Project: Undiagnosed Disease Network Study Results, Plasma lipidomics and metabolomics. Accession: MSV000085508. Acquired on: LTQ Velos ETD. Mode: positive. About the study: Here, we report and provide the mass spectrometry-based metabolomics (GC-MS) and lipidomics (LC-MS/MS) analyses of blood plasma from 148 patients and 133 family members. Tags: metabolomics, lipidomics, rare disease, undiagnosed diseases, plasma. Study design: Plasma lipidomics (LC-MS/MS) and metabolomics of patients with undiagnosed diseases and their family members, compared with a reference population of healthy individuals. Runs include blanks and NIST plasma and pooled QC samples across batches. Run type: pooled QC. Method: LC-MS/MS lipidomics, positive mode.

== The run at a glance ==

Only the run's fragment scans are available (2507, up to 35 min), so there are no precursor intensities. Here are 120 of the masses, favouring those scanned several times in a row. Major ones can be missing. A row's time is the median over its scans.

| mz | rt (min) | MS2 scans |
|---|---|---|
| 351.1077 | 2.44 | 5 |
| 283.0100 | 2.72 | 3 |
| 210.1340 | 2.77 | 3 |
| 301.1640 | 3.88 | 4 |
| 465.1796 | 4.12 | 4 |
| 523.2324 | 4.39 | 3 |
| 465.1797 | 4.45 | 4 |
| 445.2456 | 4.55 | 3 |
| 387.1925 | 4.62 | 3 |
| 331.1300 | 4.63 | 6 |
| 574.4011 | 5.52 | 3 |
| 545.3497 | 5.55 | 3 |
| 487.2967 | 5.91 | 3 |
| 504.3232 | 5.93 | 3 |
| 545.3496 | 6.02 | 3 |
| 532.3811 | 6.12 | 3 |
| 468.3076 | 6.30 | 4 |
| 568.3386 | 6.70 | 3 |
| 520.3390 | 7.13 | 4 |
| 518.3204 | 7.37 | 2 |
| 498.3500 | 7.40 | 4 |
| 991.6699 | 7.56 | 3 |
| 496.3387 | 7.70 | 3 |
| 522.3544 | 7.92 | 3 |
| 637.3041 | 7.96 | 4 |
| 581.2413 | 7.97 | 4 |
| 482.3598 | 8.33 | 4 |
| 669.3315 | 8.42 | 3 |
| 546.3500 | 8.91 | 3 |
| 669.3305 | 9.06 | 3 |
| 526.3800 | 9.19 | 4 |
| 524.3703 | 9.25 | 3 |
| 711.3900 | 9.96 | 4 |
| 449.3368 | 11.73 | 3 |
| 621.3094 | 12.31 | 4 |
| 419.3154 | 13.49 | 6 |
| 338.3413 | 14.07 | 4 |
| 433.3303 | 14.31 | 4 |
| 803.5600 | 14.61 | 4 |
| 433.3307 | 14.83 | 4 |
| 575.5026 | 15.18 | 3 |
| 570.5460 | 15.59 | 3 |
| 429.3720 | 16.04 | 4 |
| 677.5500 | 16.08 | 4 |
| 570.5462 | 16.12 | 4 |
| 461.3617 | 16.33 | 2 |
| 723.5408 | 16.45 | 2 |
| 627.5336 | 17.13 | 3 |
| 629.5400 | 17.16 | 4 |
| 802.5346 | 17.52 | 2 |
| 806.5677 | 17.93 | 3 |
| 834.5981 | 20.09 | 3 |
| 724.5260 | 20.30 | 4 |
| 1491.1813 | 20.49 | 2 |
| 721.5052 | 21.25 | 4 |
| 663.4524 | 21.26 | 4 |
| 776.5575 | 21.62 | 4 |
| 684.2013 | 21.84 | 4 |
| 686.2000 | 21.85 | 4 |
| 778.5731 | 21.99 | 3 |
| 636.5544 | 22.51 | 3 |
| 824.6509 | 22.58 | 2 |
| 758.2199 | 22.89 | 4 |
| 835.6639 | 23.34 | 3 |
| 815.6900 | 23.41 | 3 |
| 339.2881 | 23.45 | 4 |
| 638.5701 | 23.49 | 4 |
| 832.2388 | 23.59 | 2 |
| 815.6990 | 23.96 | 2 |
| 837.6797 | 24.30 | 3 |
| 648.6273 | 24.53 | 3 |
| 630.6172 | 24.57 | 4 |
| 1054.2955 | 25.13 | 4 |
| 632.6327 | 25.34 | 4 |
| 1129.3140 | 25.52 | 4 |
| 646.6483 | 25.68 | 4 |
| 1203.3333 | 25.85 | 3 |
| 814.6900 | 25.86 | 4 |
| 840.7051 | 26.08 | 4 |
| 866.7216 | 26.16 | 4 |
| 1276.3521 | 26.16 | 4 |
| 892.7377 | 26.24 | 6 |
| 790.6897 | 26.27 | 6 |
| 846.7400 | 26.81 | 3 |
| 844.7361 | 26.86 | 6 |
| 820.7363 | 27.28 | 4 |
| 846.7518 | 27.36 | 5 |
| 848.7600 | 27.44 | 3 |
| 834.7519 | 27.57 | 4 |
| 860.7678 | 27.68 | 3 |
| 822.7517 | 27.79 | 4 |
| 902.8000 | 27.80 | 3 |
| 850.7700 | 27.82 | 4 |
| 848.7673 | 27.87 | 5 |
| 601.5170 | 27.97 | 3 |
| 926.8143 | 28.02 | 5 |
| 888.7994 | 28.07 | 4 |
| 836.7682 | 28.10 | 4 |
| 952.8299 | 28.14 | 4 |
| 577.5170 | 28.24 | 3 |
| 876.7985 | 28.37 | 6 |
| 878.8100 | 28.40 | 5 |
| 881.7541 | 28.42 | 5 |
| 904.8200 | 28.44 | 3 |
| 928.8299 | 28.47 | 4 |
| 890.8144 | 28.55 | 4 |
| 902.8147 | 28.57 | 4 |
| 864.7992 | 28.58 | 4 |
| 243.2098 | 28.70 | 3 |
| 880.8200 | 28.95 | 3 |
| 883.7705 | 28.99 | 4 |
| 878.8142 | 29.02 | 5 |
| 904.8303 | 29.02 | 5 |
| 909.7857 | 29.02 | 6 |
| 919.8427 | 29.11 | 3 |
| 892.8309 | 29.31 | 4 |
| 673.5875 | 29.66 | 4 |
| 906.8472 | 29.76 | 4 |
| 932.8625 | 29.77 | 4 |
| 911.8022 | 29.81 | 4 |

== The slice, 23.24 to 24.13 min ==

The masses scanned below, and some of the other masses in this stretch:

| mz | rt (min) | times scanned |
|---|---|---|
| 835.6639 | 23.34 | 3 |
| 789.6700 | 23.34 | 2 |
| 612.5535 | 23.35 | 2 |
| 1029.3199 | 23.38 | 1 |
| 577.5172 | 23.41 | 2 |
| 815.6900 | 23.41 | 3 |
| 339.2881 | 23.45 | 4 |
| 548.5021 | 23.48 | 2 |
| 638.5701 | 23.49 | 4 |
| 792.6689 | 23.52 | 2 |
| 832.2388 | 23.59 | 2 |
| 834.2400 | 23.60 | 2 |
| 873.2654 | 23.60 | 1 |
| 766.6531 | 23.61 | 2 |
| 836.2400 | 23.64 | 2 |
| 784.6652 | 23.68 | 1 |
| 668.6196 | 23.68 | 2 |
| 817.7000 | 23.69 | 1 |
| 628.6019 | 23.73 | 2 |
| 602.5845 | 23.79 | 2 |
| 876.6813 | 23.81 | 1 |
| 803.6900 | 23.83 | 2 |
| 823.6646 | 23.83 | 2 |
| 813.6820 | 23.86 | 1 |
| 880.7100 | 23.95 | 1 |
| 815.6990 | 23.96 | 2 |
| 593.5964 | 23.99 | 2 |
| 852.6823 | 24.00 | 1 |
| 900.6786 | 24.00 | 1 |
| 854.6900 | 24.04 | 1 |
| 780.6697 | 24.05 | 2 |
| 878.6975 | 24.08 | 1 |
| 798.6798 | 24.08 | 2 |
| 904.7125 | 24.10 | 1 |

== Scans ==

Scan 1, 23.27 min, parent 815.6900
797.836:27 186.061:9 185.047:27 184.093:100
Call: Best ion formula, uncertain: C47H94N2O6P+. The selected precursor is its M+2 isotope peak.

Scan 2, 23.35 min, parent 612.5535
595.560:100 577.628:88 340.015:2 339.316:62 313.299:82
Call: Best ion formula, uncertain: C37H74NO5+. A better scan would help confirm this.

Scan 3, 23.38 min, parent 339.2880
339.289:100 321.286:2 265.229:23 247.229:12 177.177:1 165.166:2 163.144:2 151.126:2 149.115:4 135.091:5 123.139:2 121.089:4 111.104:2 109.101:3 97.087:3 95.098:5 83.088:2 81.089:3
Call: The ion is C21H39O3+. A better scan would help confirm this.

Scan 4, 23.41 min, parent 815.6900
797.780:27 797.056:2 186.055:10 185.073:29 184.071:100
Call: Best ion formula, uncertain: C47H94N2O6P+. The selected precursor is its M+2 isotope peak.

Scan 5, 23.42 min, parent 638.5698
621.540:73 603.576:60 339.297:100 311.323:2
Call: Best ion formula, uncertain: C39H76NO5+. Much of the strong signal is not assigned to this ion.

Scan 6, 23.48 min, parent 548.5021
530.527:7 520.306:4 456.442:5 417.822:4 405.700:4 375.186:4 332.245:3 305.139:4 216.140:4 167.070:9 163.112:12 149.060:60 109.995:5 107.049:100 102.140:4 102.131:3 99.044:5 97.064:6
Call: [M+NH4]+ of C35H62O3; probably Irganox 1076, CCCCCCCCCCCCCCCCCCOC(=O)CCc1cc(C(C)(C)C)c(O)c(C(C)(C)C)c1 or a near isomer. Confidence 0.78.
Assigned peaks: 456.442 = C28H58NO3+ | 167.070 = C9H11O3+ | 163.112 = C11H15O+ | 149.060 = C9H9O2+ | 107.049 = C7H7O+ | 99.044 = C5H7O2+ | 97.064 = C6H9O+

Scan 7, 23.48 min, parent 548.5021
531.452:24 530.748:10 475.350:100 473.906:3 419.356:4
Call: The ion is C35H66NO3+. A better scan would help confirm this. Much of the strong signal is not assigned to this ion.

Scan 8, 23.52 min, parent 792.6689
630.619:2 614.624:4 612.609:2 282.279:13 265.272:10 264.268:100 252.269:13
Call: Probably HexCer 42:2;O2, C48H91NO8, as [M+H-H2O]+. Confidence 0.82.
Assigned peaks: 614.624 = C42H80NO+ | 282.279 = C18H36NO+ | 264.268 = C18H34N+ | 252.269 = C17H34N+

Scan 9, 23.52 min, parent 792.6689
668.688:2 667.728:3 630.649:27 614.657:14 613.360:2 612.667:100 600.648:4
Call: The ion is C48H90NO7+. A better scan would help confirm this.

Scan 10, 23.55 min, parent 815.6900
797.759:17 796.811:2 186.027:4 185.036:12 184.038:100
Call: Best ion formula, uncertain: C47H94N2O6P+. The selected precursor is its M+2 isotope peak.

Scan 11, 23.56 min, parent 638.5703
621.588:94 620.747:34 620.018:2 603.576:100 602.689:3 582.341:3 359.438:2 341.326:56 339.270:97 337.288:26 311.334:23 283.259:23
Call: Best ion formula, uncertain: C39H76NO5+.

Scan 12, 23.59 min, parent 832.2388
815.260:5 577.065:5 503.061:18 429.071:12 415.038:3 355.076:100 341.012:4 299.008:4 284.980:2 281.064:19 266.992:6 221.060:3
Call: Reads as siloxane background ion. A better scan would help confirm this. Confidence 0.93.

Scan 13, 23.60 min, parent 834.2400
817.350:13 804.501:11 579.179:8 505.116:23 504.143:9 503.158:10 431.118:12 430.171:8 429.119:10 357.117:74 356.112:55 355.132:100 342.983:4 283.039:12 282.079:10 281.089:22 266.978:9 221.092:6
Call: Reads as siloxane background ion. A better scan would help confirm this. Confidence 0.93.

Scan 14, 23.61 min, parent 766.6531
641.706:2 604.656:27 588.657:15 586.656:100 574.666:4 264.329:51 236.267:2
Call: The ion is C46H88NO7+. A better scan would help confirm this.

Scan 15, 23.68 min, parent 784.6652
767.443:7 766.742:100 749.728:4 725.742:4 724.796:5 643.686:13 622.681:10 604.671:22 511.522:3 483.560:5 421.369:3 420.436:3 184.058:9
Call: The ion is C46H90NO8+. A better scan would help confirm this. Much of the strong signal is not assigned to this ion.

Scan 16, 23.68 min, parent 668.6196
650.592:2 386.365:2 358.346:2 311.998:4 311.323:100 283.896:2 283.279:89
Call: Best ion formula, uncertain: C41H82NO5+. A better scan would help confirm this. Much of the strong signal is not assigned to this ion.

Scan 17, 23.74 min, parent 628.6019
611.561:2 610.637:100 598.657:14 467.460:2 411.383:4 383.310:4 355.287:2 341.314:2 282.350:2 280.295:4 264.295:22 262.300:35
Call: The ion is C42H78NO2+. A better scan would help confirm this. Much of the strong signal is not assigned to this ion.

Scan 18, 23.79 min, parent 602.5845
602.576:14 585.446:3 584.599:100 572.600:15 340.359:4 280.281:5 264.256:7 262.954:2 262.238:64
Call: The ion is C40H76NO2+. A better scan would help confirm this. Much of the strong signal is not assigned to this ion.

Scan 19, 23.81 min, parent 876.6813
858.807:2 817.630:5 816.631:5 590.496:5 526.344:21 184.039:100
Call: Probably PC O-44:6, C52H94NO7P, as [M+H]+. A better scan would help confirm this. Confidence 0.71.
Assigned peaks: 184.039 = C11H6NO2+

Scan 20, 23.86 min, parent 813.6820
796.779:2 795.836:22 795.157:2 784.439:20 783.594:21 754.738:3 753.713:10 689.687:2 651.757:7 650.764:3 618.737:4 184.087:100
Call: Probably SM 42:2;O2, C47H93N2O6P, as [M+H]+. A better scan would help confirm this. Confidence 0.75.
Assigned peaks: 184.087 = C13H12O+•

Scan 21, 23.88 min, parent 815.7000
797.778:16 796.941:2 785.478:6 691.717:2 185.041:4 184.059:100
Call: The ion is C47H96N2O6P+. A better scan would help confirm this.

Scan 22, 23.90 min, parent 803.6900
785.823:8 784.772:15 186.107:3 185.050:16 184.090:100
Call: Best ion formula, uncertain: C46H94N2O6P+. The selected precursor is its M+2 isotope peak.

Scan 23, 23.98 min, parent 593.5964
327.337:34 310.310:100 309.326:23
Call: [M+H]+ of C38H76N2O2; probably CCCCCCCCCCCCCCCCCC(=O)NCCNC(=O)CCCCCCCCCCCCCCCCC or a near isomer. Confidence 0.75.
Assigned peaks: 327.337 = C20H43N2O+ | 310.310 = C20H40NO+ | 309.326 = C20H41N2+

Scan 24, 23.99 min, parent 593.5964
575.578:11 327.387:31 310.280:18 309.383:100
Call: Best ion formula, uncertain: C38H77N2O2+. A better scan would help confirm this. Much of the strong signal is not assigned to this ion.

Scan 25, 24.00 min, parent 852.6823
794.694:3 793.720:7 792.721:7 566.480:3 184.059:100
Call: Best ion formula, uncertain: C50H95NO7P+. A better scan would help confirm this.

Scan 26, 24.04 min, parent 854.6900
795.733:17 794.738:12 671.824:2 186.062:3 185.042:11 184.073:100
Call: Tentatively the lipid PC O-42:4 (C50H94NO7P, [M+H]+). The selected precursor is its M+2 isotope peak. Confidence 0.70.

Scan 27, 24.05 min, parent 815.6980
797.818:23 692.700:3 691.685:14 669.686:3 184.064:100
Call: Probably SM 42:1;O2, C47H95N2O6P, as [M+H]+. Confidence 0.77.

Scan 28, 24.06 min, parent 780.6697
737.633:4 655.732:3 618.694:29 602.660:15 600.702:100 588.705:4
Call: The ion is C47H90NO7+. A better scan would help confirm this. Much of the strong signal is not assigned to this ion.

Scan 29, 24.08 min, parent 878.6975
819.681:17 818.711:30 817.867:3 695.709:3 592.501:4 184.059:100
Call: Best ion formula, uncertain: C52H97NO7P+. A better scan would help confirm this.

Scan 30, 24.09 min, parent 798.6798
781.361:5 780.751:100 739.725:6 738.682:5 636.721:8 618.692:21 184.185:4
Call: Best ion formula, uncertain: C47H92NO8+. A better scan would help confirm this. Much of the strong signal is not assigned to this ion.

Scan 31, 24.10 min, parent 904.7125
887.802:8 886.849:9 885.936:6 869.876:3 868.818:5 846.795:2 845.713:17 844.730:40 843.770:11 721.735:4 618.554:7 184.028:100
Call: Probably PC O-46:6, C54H98NO7P, as [M+H]+. A better scan would help confirm this. Confidence 0.71.
Assigned peaks: 845.713 = C53H98O5P+ | 184.028 = C8H9O3P+•

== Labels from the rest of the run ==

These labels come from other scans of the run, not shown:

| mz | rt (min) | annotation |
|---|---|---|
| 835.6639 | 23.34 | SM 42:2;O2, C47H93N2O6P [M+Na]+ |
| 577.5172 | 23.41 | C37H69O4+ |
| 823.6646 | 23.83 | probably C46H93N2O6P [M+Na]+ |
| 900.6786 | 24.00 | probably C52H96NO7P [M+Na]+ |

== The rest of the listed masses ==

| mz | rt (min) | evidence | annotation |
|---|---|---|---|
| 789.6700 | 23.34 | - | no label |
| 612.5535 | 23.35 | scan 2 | tentatively C37H74NO5+ |
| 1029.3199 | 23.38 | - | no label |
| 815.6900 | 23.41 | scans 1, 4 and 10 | perhaps an isotope peak of C47H94N2O6P+ |
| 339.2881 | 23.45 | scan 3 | probably C21H39O3+ |
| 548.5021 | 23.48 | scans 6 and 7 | likely Irganox 1076 or an isomer, C35H62O3 [M+NH4]+, usually a lab contaminant |
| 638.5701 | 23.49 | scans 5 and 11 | tentatively C39H76NO5+ (the spectrum may be mixed) |
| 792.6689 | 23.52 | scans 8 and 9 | likely HexCer 42:2;O2, C48H91NO8 [M+H-H2O]+ |
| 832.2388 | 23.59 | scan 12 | probably a siloxane background ion |
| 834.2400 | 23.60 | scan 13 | probably a siloxane background ion |
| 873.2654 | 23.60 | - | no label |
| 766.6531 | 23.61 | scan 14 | probably C46H88NO7+ |
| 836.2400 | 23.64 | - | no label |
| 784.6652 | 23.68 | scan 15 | probably C46H90NO8+ (the spectrum may be mixed) |
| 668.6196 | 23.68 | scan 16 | tentatively C41H82NO5+ (the spectrum may be mixed) |
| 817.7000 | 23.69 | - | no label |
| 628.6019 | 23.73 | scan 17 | probably C42H78NO2+ (the spectrum may be mixed) |
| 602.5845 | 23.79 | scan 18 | probably C40H76NO2+ (the spectrum may be mixed) |
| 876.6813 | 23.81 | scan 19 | likely PC O-44:6, C52H94NO7P [M+H]+ |
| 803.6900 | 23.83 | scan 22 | perhaps an isotope peak of C46H94N2O6P+ |
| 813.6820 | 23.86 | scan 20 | likely SM 42:2;O2, C47H93N2O6P [M+H]+ |
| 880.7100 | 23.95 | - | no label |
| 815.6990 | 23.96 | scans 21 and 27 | likely SM 42:1;O2, C47H95N2O6P [M+H]+ |
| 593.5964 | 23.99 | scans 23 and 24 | likely CCCCCCCCCCCCCCCCCC(=O)NCCNC(=O)CCCCCCCCCCCCCCCCC or an isomer, C38H76N2O2 [M+H]+, usually a lab contaminant |
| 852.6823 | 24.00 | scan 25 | tentatively C50H95NO7P+ |
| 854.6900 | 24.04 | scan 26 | perhaps an isotope peak of C50H95NO7P+ |
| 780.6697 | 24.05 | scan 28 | probably C47H90NO7+ (the spectrum may be mixed) |
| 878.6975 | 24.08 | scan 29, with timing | probably [M+H]+ of the molecule that gives 900.6786 (C52H96NO7P) |
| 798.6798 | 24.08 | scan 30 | tentatively C47H92NO8+ (the spectrum may be mixed) |
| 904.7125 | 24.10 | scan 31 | likely PC O-46:6, C54H98NO7P [M+H]+ |

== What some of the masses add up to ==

- At 24.00 min, 2 masses probably come from one molecule, C52H96NO7P: 900.6786 [M+Na]+ and 878.6975 [M+H]+.